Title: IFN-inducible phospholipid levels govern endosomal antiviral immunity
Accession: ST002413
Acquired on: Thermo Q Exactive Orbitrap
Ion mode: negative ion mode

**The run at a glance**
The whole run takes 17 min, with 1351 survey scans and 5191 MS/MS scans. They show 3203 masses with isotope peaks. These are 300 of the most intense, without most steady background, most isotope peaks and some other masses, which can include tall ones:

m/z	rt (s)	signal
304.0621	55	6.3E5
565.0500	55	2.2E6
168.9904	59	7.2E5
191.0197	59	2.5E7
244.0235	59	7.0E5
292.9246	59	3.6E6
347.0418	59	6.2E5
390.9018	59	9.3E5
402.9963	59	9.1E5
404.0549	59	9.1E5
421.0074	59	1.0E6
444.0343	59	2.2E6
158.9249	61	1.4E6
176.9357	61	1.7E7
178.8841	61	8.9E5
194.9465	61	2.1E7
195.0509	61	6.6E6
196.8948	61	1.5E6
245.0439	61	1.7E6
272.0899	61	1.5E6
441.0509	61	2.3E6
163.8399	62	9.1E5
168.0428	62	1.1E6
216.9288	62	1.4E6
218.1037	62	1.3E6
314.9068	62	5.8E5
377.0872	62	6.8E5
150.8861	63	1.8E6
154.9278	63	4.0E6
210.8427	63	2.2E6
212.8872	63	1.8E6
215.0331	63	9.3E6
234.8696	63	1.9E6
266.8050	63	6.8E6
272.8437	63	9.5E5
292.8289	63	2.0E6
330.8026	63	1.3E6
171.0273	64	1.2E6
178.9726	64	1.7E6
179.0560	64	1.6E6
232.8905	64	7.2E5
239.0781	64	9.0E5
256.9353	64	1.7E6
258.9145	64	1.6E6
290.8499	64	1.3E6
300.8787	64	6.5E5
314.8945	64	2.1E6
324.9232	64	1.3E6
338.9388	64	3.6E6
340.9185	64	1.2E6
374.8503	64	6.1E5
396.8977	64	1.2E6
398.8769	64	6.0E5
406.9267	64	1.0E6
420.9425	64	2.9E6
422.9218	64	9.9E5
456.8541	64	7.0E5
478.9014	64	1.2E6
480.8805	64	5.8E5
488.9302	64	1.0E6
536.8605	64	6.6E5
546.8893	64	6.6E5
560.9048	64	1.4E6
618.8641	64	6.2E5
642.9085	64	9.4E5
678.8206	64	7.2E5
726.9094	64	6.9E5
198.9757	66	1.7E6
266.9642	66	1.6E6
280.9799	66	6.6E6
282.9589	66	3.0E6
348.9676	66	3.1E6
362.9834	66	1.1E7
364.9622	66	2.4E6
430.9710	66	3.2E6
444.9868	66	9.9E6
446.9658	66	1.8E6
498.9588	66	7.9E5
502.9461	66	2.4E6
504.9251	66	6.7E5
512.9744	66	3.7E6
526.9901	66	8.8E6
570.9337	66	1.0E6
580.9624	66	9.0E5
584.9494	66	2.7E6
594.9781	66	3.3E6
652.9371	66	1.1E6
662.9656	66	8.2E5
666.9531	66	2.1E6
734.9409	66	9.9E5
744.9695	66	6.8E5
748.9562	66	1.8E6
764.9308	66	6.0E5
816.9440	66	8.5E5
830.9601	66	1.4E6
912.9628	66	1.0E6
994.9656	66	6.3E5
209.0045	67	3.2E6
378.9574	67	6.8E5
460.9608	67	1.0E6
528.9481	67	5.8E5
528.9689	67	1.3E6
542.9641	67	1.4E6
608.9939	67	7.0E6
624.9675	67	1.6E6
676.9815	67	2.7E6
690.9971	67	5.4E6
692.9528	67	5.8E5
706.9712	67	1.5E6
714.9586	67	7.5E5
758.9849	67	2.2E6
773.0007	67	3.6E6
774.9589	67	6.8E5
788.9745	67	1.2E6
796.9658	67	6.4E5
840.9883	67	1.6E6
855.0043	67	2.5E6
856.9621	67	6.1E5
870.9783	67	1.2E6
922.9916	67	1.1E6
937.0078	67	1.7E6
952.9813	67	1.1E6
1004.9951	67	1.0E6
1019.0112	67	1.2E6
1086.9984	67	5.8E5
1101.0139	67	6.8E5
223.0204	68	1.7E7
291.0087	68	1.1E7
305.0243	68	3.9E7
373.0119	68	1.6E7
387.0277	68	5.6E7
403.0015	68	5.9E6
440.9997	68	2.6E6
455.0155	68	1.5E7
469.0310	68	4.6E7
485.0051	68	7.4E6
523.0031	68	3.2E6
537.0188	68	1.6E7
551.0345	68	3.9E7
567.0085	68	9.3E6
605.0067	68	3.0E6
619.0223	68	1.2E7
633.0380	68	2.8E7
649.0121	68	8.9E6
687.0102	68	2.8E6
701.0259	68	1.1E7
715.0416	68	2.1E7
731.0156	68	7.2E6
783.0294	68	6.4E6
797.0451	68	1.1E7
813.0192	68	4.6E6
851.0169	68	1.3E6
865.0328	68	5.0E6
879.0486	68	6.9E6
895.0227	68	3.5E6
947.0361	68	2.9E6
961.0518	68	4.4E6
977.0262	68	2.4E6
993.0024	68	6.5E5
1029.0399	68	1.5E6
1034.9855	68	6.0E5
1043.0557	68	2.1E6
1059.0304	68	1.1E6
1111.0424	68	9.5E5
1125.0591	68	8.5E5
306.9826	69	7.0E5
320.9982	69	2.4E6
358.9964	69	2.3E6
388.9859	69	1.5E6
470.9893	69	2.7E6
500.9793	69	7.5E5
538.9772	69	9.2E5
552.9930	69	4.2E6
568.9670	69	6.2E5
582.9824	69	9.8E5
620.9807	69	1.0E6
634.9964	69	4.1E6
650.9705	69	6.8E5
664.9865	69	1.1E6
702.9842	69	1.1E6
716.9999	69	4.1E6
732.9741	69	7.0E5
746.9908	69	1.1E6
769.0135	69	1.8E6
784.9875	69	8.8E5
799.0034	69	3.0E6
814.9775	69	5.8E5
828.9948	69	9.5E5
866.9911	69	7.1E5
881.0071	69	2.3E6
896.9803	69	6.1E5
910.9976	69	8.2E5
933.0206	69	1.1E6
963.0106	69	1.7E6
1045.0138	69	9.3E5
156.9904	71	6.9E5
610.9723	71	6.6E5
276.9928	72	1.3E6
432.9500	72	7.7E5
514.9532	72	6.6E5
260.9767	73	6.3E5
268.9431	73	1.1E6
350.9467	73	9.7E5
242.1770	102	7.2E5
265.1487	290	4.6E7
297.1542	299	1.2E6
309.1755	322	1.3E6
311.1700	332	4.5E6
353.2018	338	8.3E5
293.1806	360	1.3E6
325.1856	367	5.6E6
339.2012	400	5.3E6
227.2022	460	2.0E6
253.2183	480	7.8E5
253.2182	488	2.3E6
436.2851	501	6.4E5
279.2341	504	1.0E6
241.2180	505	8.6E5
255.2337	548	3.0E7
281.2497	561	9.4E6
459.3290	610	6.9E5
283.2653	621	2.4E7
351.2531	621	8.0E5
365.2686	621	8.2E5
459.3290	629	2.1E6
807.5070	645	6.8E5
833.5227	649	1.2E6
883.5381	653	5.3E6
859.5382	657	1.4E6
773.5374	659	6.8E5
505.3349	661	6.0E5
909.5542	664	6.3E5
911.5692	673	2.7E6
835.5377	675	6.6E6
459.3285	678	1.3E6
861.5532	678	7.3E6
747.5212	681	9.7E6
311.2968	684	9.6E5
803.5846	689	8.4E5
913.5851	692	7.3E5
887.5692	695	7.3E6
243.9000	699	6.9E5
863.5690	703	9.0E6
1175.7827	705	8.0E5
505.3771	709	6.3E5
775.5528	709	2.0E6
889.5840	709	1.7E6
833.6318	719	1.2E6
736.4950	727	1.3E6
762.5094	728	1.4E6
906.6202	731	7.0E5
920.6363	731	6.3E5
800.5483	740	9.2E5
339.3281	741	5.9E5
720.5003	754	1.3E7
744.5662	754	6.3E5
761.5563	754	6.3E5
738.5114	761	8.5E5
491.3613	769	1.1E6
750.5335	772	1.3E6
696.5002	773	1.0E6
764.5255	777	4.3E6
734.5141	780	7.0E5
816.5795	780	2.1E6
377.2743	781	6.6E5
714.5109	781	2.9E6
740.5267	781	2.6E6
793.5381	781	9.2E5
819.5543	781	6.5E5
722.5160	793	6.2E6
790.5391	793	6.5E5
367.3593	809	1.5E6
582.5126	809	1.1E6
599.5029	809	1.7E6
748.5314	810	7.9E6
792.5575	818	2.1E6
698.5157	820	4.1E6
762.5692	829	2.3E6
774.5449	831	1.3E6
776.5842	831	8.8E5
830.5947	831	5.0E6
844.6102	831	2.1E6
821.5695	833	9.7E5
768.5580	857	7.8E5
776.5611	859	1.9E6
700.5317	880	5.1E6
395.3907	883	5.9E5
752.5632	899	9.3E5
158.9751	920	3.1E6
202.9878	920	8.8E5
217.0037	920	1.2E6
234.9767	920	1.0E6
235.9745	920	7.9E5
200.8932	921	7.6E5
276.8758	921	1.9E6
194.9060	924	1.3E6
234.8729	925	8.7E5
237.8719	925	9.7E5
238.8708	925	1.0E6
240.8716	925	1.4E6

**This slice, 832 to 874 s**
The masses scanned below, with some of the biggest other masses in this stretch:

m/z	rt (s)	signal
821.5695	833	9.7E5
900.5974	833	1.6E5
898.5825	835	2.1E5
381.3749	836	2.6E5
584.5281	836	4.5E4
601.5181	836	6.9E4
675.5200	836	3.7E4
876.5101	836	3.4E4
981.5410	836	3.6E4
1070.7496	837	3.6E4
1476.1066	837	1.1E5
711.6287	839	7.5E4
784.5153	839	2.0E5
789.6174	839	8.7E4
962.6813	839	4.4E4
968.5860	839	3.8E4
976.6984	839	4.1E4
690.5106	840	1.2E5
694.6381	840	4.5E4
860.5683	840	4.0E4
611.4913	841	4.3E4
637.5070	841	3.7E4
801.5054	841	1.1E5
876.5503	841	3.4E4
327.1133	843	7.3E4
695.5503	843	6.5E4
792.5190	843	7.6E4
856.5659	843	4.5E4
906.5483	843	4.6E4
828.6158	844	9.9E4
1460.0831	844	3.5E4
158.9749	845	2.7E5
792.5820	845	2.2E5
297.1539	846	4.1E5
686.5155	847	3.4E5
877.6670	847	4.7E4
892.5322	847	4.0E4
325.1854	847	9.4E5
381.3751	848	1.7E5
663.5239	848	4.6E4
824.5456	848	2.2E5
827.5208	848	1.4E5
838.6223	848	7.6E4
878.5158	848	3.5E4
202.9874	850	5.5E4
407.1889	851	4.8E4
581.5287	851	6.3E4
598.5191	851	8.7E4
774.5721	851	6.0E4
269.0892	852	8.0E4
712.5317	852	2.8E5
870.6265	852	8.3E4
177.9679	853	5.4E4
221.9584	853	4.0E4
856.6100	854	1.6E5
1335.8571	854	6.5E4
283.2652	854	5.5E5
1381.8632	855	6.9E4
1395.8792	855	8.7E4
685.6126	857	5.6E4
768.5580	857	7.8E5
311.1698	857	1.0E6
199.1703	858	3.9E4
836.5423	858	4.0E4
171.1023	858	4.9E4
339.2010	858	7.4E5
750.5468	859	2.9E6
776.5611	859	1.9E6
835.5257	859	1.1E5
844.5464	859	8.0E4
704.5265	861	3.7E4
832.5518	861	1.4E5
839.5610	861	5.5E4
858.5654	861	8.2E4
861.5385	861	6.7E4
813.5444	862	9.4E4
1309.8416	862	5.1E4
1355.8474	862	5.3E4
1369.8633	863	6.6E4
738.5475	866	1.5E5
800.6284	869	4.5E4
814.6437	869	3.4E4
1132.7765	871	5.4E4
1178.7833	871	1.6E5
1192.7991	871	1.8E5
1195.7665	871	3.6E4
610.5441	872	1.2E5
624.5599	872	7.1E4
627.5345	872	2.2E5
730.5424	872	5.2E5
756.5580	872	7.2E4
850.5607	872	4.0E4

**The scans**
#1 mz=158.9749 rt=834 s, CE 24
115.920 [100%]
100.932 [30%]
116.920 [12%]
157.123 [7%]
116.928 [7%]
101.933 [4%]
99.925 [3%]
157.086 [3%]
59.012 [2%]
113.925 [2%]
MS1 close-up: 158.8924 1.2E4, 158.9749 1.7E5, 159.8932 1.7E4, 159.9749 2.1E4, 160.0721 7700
Reads as inorganic or metal-containing ion. (p = 0.80)

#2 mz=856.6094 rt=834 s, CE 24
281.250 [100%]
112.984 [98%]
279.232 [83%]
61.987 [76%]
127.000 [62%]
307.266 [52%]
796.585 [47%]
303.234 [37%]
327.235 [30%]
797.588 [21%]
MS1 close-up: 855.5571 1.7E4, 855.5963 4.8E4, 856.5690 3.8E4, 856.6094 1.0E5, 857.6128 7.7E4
The fragments point to phosphatidylcholine: PC 18:1_20:2, C46H86NO8P, [M+HCOO]-. Chain lengths come from the fragments; sn-positions and double-bond positions are open.
Peak assignments: 281.250 C18H33O2-; 303.234 C20H31O2-; 307.266 C20H35O2-

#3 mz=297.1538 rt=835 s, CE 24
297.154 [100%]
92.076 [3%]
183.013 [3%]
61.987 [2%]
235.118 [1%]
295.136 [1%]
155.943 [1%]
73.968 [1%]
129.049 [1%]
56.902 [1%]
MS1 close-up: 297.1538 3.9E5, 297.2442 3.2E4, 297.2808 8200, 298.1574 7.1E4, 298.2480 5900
Ion formula C16H25O3S-; adduct and structure open. This scan alone may not settle the call.

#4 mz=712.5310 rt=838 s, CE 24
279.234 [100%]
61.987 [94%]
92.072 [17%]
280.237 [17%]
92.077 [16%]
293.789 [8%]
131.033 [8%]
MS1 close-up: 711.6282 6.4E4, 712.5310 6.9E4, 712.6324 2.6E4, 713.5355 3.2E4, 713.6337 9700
Ion formula probably C40H75NO7P-.

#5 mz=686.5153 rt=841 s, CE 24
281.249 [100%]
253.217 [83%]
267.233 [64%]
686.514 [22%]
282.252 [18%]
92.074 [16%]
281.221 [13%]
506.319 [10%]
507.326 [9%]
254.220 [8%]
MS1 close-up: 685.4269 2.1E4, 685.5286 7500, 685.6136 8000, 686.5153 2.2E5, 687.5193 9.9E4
Likely formula C38H74NO7P ([M-H]-, ion C38H73NO7P-). (p = 0.95). Likely class: Glycerophospholipids.
Peak assignments: 253.217 C16H29O2-; 267.233 C17H31O2-; 281.249 C18H33O2-; 686.514 precursor

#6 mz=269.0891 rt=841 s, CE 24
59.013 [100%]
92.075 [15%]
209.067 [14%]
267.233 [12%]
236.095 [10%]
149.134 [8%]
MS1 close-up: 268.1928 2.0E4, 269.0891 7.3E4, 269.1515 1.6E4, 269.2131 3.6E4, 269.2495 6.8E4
Unknown. The spectrum may be mixed.

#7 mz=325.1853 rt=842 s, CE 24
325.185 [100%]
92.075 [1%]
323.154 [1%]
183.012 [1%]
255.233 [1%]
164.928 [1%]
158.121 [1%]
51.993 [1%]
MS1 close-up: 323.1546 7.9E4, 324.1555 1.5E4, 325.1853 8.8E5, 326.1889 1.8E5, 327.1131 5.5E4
Likely formula C18H30O3S ([M-H]-, ion C18H29O3S-).

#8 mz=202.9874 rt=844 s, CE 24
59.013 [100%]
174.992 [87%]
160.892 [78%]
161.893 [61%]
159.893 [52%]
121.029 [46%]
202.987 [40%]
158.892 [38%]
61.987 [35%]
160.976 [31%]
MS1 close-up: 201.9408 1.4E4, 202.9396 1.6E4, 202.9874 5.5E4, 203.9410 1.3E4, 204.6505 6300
Reads as inorganic or metal-containing ion. (p = 0.80)

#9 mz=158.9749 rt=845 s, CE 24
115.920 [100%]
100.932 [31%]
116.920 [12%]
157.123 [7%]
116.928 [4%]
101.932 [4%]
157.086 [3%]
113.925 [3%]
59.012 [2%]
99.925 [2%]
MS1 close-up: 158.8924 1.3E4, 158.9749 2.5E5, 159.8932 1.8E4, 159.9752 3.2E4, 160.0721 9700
Reads as inorganic or metal-containing ion. (p = 0.80)

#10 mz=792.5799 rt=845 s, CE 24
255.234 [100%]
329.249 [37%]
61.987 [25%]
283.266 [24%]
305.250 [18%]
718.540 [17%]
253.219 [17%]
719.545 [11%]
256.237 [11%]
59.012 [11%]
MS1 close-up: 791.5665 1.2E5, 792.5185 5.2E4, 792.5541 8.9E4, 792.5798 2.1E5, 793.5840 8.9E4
phosphatidylcholine; PC 16:0_16:0; C40H80NO8P; [M+CH3COO]-. Branching and the place of the chain on the backbone are not determined.
Peak assignments: 255.234 C16H31O2-; 305.250 C20H33O2-; 329.249 C22H33O2-; 718.540 C39H77NO8P- loss of C3H6O2

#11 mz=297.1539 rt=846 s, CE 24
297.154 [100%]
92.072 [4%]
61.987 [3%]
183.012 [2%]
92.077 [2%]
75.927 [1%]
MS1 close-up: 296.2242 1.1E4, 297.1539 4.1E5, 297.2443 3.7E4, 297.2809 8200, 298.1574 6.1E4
Ion formula C16H25O3S-; adduct and structure open.

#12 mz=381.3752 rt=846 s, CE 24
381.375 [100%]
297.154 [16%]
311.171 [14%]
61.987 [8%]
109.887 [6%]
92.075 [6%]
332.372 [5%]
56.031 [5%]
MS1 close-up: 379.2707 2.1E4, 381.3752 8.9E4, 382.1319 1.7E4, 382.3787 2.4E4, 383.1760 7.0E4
Ion formula probably C25H49O2-.

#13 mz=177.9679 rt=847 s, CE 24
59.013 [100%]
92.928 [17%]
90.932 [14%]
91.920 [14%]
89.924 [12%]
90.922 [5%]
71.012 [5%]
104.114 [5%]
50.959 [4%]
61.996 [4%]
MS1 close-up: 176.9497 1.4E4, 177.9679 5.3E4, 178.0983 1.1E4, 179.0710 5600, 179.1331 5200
Reads as inorganic or metal-containing ion. (p = 0.80)

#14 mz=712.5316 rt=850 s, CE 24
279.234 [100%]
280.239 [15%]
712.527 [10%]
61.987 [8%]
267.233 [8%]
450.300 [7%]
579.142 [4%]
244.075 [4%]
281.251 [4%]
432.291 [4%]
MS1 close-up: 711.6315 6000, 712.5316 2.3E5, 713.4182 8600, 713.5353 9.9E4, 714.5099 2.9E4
Likely formula C40H76NO7P ([M-H]-, ion C40H75NO7P-). (p = 0.96). Likely class: Glycerophospholipids.
Peak assignments: 267.233 C17H31O2-; 279.234 C18H31O2-; 450.300 C22H45NO6P-; 712.527 precursor

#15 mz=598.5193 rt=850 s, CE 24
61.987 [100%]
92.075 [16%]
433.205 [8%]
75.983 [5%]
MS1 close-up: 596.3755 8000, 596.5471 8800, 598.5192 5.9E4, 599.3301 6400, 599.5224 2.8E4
Reads as inorganic or metal-containing ion. (p = 0.65)

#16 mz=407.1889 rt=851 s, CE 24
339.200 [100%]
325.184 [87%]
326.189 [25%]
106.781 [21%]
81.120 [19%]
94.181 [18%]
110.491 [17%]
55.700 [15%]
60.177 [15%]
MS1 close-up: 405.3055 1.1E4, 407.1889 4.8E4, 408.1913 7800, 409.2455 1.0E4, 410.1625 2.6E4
Ion formula probably C20H32NaO5S-. This ion alone may not settle the call. (p = 0.74).
Peak assignments: 325.184 C18H29O3S- loss of C2H3NaO2; 339.200 C19H31O3S- loss of CHNaO2

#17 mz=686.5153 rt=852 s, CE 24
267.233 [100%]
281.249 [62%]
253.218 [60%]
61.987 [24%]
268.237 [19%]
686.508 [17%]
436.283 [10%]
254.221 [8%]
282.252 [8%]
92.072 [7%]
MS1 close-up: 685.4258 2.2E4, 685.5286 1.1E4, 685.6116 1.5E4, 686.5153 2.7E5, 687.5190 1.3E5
Ion formula C38H73NO7P-; adduct and structure open. (p = 0.99). Likely class: Glycerophospholipids.
Peak assignments: 92.072 C3H10NO2-; 253.218 C16H29O2-; 267.233 C17H31O2-; 281.249 C18H33O2-; 686.508 precursor

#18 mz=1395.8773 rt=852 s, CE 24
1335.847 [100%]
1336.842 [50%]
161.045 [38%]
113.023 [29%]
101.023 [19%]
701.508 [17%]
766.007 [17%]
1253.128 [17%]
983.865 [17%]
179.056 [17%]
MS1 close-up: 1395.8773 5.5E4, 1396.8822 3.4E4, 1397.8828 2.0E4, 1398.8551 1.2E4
Ion formula probably C70H127N2O25-. This ion alone may not settle the call. (p = 0.66).
Peak assignments: 161.045 C6H9O5-; 179.056 C6H11O6-; 1335.847 C69H123O24- loss of CH4N2O; 1336.842 C68H122NO24- loss of C2H5NO

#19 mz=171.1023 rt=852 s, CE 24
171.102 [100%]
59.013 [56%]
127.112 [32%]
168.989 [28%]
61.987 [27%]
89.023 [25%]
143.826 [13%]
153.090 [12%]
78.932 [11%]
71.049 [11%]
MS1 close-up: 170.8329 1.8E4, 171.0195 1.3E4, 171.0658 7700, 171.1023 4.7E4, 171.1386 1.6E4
Neutral losses: CO2 to 127.112. The spectrum may be mixed.

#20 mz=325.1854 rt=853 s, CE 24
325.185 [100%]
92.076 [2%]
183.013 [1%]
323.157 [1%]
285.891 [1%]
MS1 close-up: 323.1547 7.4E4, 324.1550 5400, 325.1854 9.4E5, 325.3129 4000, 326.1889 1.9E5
Ion formula C18H29O3S-; adduct and structure open. This scan alone may not settle the call.

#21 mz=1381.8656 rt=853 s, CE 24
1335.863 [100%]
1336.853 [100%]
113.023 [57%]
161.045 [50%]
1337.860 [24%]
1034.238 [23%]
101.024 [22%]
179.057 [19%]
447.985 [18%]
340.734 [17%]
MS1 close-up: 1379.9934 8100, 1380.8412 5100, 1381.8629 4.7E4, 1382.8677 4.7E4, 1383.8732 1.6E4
Comes out with scan 18, and the two masses fit one molecule, C68H124N2O23, as [M+CH3COO]- there and [M+HCOO]- here. The ion is then C69H125N2O25-.

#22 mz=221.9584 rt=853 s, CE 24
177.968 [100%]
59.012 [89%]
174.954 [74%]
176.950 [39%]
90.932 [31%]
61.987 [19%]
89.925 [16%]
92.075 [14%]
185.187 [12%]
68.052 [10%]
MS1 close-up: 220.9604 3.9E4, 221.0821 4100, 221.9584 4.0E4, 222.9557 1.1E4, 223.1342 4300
Reads as inorganic or metal-containing ion. (p = 0.80)

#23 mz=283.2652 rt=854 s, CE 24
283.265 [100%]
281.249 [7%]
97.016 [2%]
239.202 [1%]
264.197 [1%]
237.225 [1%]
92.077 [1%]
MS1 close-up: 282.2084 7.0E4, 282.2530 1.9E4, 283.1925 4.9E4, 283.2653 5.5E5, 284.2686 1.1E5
Ion formula C18H35O2-; adduct and structure open. May be an in-source fragment.

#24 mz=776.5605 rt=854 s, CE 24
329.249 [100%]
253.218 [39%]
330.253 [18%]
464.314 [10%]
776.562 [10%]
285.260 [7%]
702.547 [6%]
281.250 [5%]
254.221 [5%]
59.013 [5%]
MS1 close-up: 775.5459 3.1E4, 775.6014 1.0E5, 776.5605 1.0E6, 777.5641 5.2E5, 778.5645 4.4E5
Probably PE O-40:6, C45H80NO7P, as [M-H]-. This scan alone may not settle the call. (p = 0.79).
Peak assignments: 253.218 C16H29O2-; 281.250 C18H33O2-; 285.260 C21H33-; 329.249 C22H33O2-; 464.314 C23H47NO6P-; 776.562 precursor

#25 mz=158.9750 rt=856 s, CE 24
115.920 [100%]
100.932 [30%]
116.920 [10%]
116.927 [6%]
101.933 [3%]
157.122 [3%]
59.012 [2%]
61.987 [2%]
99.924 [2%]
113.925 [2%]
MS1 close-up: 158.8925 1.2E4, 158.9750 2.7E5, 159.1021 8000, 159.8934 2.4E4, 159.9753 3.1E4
Reads as inorganic or metal-containing ion. (p = 0.80)

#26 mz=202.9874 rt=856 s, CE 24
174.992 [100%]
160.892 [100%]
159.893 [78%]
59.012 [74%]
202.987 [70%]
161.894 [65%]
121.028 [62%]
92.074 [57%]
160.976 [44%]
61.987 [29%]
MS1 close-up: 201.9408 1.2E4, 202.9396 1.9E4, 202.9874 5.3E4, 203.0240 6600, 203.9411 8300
Reads as inorganic or metal-containing ion. (p = 0.80)

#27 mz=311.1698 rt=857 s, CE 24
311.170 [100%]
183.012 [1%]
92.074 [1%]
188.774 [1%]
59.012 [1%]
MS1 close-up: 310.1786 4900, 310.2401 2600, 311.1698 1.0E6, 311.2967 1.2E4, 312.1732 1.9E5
Ion formula probably C17H27O3S-.

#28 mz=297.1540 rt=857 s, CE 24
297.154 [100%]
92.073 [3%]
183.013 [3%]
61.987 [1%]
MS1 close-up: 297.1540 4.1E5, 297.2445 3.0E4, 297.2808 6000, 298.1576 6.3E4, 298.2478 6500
Ion formula C16H25O3S-; adduct and structure open. This scan alone may not settle the call.

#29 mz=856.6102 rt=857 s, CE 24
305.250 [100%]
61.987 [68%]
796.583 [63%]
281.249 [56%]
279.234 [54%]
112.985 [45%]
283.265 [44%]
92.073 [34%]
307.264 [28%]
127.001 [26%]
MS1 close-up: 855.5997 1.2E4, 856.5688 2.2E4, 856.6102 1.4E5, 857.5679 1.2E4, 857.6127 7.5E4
Fragments are those of a phosphatidylcholine. Mass fits PC 38:3, C46H86NO8P, as [M+HCOO]-. Only the total of carbons and double bonds is known.
Peak assignments: 92.073 C3H10NO2-; 279.234 C18H31O2-; 281.249 C18H33O2-; 283.265 C18H35O2-; 305.250 C20H33O2-

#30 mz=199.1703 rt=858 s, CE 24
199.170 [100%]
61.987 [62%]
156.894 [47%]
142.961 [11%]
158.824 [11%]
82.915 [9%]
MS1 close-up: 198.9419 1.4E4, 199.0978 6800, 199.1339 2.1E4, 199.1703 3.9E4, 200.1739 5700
Reads as inorganic or metal-containing ion. This scan alone may not settle the call. (p = 0.78) The spectrum may be mixed.

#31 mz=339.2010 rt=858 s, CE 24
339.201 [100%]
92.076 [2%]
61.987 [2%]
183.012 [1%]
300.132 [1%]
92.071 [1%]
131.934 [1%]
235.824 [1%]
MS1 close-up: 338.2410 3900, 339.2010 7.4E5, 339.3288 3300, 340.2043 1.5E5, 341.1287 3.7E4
Ion formula probably C19H31O3S-. This scan alone may not settle the call.

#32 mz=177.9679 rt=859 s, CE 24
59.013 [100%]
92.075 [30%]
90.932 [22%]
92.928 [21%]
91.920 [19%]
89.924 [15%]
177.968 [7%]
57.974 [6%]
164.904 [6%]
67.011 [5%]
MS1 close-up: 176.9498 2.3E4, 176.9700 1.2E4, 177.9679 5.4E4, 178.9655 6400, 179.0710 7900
Reads as inorganic or metal-containing ion. (p = 0.80)

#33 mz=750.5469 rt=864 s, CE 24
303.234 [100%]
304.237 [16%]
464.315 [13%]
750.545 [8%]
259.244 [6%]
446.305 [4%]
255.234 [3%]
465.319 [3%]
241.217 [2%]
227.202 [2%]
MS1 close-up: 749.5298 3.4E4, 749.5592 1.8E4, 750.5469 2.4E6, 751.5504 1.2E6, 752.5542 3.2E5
Likely formula C43H78NO7P ([M-H]-, ion C43H77NO7P-). (p = 0.97). Likely class: Glycerophospholipids.
Peak assignments: 259.244 C19H31-; 303.234 C20H31O2-; 464.315 C23H47NO6P-; 750.545 precursor

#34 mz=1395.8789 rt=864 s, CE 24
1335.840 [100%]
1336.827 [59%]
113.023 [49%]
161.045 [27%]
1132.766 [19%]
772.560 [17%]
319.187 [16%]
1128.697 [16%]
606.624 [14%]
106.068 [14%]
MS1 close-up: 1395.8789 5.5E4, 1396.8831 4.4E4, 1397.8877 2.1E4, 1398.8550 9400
Likely formula C68H124N2O23 ([M+CH3COO]-, ion C70H127N2O25-). This ion alone may not settle the call. (p = 0.73).
Peak assignments: 161.045 C6H9O5-; 319.187 C14H27N2O6-; 1128.697 C58H100N2O19-•; 1132.766 C59H108N2O18-•; 1335.840 C69H123O24- loss of CH4N2O; 1336.827 C67H120N2O24-•

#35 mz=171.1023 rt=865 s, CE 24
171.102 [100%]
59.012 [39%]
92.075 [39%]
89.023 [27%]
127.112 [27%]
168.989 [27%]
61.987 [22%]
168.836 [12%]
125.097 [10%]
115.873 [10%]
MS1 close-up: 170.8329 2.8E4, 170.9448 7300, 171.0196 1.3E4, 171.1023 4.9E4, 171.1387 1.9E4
Neutral losses: CO2 to 127.112. The spectrum may be mixed.

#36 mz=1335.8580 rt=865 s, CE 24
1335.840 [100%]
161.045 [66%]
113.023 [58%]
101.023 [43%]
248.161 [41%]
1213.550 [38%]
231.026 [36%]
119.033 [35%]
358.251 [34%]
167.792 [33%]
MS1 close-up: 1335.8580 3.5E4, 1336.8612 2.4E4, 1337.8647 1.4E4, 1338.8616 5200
Comes out with scan 34, and the two masses fit one molecule, C68H124N2O23, as [M+CH3COO]- there and [M-H]- here. So this ion is probably C68H123N2O23-.

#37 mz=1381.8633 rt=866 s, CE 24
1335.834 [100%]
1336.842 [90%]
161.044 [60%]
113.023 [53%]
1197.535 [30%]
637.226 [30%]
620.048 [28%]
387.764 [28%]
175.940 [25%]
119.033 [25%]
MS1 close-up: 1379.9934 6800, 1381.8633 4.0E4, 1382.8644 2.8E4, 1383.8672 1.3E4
Elutes with scan 34, and the two masses fit one molecule, C68H124N2O23, as [M+CH3COO]- there and [M+HCOO]- here. That would make the ion C69H125N2O25-.

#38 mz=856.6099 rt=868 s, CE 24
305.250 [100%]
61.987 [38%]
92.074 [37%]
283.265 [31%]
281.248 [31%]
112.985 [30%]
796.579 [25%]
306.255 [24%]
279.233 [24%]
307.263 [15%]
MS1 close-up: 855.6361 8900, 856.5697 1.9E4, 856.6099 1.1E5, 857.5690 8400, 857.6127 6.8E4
Ion formula C47H87NO10P-; adduct and structure open. This scan alone may not settle the call.

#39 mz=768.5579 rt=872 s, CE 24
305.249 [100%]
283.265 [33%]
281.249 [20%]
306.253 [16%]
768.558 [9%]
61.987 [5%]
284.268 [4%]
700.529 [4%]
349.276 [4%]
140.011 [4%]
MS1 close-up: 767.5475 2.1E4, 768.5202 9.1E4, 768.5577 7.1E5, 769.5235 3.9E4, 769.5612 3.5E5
PE 18:0_20:3, C43H80NO8P, [M-H]-; phosphatidylethanolamine by its class-specific fragments.
Peak assignments: 281.249 C18H33O2-; 283.265 C18H35O2-; 305.249 C20H33O2-; 349.276 C22H37O3-; 700.529 C39H75NO7P- loss of C4H4O; 768.558 precursor

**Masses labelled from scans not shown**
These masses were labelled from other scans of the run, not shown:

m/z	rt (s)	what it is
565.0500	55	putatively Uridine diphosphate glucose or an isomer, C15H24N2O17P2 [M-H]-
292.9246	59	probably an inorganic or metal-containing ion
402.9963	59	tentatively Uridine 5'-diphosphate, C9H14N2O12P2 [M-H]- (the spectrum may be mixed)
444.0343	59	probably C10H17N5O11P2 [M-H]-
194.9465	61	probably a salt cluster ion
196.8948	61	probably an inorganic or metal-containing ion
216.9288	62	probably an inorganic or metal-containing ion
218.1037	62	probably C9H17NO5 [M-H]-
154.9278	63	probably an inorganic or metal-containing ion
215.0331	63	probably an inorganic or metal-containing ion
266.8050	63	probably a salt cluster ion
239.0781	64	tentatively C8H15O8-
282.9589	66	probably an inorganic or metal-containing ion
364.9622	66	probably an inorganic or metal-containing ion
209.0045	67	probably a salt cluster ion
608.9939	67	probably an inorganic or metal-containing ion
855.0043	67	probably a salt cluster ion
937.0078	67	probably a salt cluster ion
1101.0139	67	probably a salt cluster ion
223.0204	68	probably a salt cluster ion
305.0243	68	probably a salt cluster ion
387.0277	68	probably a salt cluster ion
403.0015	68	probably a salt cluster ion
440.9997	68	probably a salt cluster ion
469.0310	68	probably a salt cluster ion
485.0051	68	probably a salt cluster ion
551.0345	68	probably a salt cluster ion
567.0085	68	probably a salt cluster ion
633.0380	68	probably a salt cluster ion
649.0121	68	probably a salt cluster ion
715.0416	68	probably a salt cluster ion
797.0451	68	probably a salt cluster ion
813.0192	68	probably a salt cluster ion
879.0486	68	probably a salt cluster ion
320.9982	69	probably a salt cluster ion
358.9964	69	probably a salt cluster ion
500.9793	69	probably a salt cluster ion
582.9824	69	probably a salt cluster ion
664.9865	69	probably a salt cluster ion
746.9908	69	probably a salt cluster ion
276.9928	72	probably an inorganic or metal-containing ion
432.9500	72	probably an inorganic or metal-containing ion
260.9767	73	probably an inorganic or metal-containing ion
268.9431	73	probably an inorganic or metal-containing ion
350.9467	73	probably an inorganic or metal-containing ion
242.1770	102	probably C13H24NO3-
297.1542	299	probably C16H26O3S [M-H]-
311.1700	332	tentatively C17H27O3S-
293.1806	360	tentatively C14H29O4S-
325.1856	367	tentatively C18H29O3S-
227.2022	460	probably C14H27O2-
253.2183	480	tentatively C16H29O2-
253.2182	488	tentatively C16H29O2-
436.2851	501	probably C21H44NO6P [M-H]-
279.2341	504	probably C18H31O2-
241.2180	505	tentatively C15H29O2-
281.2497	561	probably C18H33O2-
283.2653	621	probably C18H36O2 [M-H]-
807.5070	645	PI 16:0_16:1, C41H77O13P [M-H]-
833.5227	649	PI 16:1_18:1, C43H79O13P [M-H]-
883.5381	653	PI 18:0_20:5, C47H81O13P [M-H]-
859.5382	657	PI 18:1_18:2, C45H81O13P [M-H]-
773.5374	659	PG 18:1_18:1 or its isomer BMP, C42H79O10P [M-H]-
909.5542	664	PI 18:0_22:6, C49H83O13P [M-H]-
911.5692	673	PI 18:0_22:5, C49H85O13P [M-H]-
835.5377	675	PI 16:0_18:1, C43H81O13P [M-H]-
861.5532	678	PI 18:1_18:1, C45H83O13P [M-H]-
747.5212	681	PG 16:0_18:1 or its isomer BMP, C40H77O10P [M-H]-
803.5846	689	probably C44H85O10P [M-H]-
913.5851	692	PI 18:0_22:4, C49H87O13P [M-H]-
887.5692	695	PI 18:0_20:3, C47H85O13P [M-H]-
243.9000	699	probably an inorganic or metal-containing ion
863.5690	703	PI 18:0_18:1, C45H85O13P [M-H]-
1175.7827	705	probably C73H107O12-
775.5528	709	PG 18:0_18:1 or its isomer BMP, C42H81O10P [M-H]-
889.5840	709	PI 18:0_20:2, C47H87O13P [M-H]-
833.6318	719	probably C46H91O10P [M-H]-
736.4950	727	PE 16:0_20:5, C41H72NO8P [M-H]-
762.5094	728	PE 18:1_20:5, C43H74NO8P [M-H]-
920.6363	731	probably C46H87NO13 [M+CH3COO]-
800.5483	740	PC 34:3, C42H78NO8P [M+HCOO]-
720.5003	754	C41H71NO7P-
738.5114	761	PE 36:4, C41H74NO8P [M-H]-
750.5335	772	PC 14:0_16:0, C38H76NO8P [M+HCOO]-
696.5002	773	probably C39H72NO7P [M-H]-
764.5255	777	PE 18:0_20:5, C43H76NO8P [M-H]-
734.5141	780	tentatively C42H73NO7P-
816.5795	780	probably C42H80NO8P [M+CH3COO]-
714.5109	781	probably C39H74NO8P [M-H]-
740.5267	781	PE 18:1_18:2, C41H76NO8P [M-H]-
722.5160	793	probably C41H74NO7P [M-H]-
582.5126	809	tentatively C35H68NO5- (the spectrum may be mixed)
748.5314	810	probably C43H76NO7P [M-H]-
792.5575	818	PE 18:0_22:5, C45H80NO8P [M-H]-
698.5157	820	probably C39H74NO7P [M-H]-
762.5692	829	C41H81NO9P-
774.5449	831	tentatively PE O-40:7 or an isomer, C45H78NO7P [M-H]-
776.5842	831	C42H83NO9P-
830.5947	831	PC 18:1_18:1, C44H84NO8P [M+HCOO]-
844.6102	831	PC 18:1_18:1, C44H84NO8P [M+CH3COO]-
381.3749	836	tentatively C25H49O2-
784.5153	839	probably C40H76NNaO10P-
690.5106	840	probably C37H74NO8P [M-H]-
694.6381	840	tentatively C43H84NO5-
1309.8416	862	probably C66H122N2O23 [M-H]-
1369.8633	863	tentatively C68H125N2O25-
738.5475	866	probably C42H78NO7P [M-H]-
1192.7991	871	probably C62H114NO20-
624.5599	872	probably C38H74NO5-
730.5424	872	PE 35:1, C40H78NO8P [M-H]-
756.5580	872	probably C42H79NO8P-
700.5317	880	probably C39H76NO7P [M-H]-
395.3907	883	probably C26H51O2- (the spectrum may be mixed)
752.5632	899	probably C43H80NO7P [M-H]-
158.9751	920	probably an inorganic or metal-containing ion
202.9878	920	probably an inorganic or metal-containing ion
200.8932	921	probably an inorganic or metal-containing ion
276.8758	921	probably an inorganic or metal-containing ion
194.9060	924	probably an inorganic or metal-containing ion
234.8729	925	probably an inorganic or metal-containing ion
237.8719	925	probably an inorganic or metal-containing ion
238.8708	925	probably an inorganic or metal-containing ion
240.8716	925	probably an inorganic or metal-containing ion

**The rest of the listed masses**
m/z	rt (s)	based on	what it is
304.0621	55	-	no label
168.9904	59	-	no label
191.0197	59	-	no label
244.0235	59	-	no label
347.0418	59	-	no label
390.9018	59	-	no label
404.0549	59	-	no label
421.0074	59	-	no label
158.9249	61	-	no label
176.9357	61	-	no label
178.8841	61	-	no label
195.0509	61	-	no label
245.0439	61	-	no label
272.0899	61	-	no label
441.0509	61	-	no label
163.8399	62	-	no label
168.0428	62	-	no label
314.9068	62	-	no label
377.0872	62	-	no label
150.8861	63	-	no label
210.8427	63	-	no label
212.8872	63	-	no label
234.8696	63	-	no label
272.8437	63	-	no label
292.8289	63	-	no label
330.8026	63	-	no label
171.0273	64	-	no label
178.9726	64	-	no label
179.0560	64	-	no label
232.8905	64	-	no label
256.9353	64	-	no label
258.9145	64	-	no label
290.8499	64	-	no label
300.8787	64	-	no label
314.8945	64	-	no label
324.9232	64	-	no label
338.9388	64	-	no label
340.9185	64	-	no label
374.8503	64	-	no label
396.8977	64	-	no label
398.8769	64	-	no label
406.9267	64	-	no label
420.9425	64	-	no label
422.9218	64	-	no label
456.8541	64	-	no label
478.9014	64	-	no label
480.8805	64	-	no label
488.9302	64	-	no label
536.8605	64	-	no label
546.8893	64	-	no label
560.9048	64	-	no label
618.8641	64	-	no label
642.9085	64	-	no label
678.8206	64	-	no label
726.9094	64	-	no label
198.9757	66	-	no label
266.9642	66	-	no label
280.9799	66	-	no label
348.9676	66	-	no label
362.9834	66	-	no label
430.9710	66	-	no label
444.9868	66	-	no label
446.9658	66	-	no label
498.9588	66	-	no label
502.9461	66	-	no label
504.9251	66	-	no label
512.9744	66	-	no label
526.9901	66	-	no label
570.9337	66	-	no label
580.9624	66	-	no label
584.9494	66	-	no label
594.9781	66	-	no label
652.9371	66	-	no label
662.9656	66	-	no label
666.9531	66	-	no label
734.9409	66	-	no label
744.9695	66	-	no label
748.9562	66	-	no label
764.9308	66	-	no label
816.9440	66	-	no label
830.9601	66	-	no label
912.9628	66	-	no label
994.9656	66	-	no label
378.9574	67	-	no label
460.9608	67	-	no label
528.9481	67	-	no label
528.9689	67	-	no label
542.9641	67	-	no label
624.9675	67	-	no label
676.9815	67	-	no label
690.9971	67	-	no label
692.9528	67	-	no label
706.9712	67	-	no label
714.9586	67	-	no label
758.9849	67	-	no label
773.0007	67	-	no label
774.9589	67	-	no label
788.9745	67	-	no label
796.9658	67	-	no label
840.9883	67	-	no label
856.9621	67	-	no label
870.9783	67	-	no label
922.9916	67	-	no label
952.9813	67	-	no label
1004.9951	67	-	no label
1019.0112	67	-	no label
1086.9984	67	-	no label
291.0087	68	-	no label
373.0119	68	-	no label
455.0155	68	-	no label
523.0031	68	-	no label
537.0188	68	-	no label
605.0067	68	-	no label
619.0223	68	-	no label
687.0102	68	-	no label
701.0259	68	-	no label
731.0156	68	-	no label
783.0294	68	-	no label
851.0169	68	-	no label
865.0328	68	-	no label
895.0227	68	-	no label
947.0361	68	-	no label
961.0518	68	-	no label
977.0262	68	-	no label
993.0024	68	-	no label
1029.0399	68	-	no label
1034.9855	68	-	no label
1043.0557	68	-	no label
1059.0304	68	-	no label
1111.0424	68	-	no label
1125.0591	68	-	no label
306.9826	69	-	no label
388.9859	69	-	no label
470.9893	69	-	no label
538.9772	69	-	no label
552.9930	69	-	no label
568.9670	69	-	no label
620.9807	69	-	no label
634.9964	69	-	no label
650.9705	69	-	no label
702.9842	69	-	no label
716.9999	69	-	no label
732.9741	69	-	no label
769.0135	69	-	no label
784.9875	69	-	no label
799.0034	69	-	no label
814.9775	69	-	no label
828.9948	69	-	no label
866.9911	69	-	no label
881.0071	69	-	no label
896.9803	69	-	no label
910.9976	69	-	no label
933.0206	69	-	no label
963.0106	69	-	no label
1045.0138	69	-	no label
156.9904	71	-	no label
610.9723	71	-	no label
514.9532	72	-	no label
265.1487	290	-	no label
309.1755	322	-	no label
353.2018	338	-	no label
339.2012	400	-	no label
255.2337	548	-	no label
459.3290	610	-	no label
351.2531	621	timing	probably [M-H+HCOONa]- of the molecule that gives 283.2653 (C18H36O2)
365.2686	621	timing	probably [M-H+CH3COONa]- of the molecule that gives 283.2653 (C18H36O2)
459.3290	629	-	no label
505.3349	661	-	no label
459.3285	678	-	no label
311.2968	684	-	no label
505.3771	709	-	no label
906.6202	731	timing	probably [M+HCOO]- of the molecule that gives 920.6363 (C46H87NO13)
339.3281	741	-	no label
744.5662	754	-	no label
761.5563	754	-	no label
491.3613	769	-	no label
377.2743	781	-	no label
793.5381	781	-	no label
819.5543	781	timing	probably [M+NO3]- of the molecule that gives 816.5795 (C42H80NO8P)
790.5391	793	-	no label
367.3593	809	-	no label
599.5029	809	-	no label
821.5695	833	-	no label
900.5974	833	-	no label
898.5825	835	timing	probably [M+HCOO+HCOONa]- of the molecule that gives 830.5947 (PC 18:1_18:1)
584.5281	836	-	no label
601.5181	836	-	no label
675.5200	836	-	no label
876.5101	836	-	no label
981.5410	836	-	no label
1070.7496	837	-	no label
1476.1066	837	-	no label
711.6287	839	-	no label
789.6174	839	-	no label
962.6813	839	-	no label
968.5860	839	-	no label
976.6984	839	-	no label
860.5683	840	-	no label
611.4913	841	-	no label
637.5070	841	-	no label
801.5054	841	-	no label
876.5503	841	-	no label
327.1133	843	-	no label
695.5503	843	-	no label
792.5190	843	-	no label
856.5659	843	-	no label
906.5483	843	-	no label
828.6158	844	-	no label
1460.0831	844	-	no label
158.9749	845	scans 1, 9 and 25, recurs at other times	probably an inorganic or metal-containing ion (perhaps background, or a peak's tail)
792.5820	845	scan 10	PC 16:0_16:0, C40H80NO8P [M+CH3COO]-
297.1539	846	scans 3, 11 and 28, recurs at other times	probably C16H25O3S- (perhaps background, or a peak's tail)
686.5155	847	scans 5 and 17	probably C38H74NO7P [M-H]-
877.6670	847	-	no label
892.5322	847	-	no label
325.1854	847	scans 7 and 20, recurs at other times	probably C18H30O3S [M-H]- (perhaps background, or a peak's tail)
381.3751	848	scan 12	tentatively C25H49O2-
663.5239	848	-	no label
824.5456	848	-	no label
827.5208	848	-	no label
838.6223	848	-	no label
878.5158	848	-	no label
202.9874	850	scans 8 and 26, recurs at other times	probably an inorganic or metal-containing ion (perhaps background, or a peak's tail)
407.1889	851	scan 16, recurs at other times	tentatively C20H32NaO5S- (perhaps background, or a peak's tail)
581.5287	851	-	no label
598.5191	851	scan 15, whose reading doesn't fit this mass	no label
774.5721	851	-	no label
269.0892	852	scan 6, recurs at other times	no label (perhaps background, or a peak's tail)
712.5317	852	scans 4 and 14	probably C40H76NO7P [M-H]-
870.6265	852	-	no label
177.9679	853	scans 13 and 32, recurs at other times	probably an inorganic or metal-containing ion (perhaps background, or a peak's tail)
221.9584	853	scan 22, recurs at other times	probably an inorganic or metal-containing ion (perhaps background, or a peak's tail)
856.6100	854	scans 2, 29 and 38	PC 18:1_20:2, C46H86NO8P [M+HCOO]-
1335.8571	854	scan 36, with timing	probably [M-H]- of the molecule that gives 1395.8792 (C68H124N2O23)
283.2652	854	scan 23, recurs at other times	probably C18H35O2- (perhaps background, or a peak's tail)
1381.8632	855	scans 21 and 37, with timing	probably [M+HCOO]- of the molecule that gives 1395.8792 (C68H124N2O23)
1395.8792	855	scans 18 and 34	probably C68H124N2O23 [M+CH3COO]-
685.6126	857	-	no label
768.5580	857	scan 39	PE 18:0_20:3, C43H80NO8P [M-H]-
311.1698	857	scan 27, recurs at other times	tentatively C17H27O3S- (perhaps background, or a peak's tail)
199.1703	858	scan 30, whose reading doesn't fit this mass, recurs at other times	no label (perhaps background, or a peak's tail)
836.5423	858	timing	probably [M-H+HCOONa]- of the molecule that gives 768.5580 (PE 18:0_20:3)
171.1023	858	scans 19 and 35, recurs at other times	no label (perhaps background, or a peak's tail)
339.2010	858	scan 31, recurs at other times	tentatively C19H31O3S- (perhaps background, or a peak's tail)
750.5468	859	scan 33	probably C43H78NO7P [M-H]-
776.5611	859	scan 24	likely PE O-40:6, C45H80NO7P [M-H]-
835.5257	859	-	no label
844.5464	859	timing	probably [M-H+HCOONa]- of the molecule that gives 776.5611 (likely PE O-40:6)
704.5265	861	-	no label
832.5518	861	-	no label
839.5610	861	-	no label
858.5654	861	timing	probably [M-H+CH3COONa]- of the molecule that gives 776.5611 (likely PE O-40:6)
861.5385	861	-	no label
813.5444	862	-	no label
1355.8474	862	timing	probably [M+HCOO]- of the molecule that gives 1309.8416 (C66H122N2O23)
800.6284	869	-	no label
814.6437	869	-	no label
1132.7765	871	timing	probably [M-H]- of the molecule that gives 1192.7991 (C60H111NO18)
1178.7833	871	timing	probably [M+HCOO]- of the molecule that gives 1192.7991 (C60H111NO18)
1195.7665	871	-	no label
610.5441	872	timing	probably [M+HCOO]- of the molecule that gives 624.5599 (C36H71NO3)
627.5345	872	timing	probably [M+NO3]- of the molecule that gives 624.5599 (C36H71NO3)
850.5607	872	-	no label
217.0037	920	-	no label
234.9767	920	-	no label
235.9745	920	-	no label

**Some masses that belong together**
- At 621 s, 3 masses probably come from one molecule, C18H36O2: 283.2653 [M-H]-, 351.2531 [M-H+HCOONa]- and 365.2686 [M-H+CH3COONa]-.
- At 731 s, 2 masses probably come from one molecule, C46H87NO13: 920.6363 [M+CH3COO]- and 906.6202 [M+HCOO]-.
- At 780 s, 2 masses probably come from one molecule, C42H80NO8P: 816.5795 [M+CH3COO]- and 819.5543 [M+NO3]-.
- At 831 s, 2 masses probably come from one molecule, PC 18:1_18:1 (C44H84NO8P): 830.5947 [M+HCOO]- and 898.5825 [M+HCOO+HCOONa]-.
- At 855 s, 3 masses probably come from one molecule, C68H124N2O23: 1395.8792 [M+CH3COO]-, 1335.8571 [M-H]- and 1381.8632 [M+HCOO]-.
- At 857 s, 2 masses probably come from one molecule, PE 18:0_20:3 (C43H80NO8P): 768.5580 [M-H]- and 836.5423 [M-H+HCOONa]-.
- At 859 s, 3 masses probably come from one molecule, likely PE O-40:6 (C45H80NO7P): 776.5611 [M-H]-, 844.5464 [M-H+HCOONa]- and 858.5654 [M-H+CH3COONa]-.
- At 862 s, 2 masses probably come from one molecule, C66H122N2O23: 1309.8416 [M-H]- and 1355.8474 [M+HCOO]-.
- At 871 s, 3 masses probably come from one molecule, C60H111NO18: 1192.7991 [M+CH3COO]-, 1132.7765 [M-H]- and 1178.7833 [M+HCOO]-.
- At 872 s, 3 masses probably come from one molecule, C36H71NO3: 624.5599 [M+CH3COO]-, 610.5441 [M+HCOO]- and 627.5345 [M+NO3]-.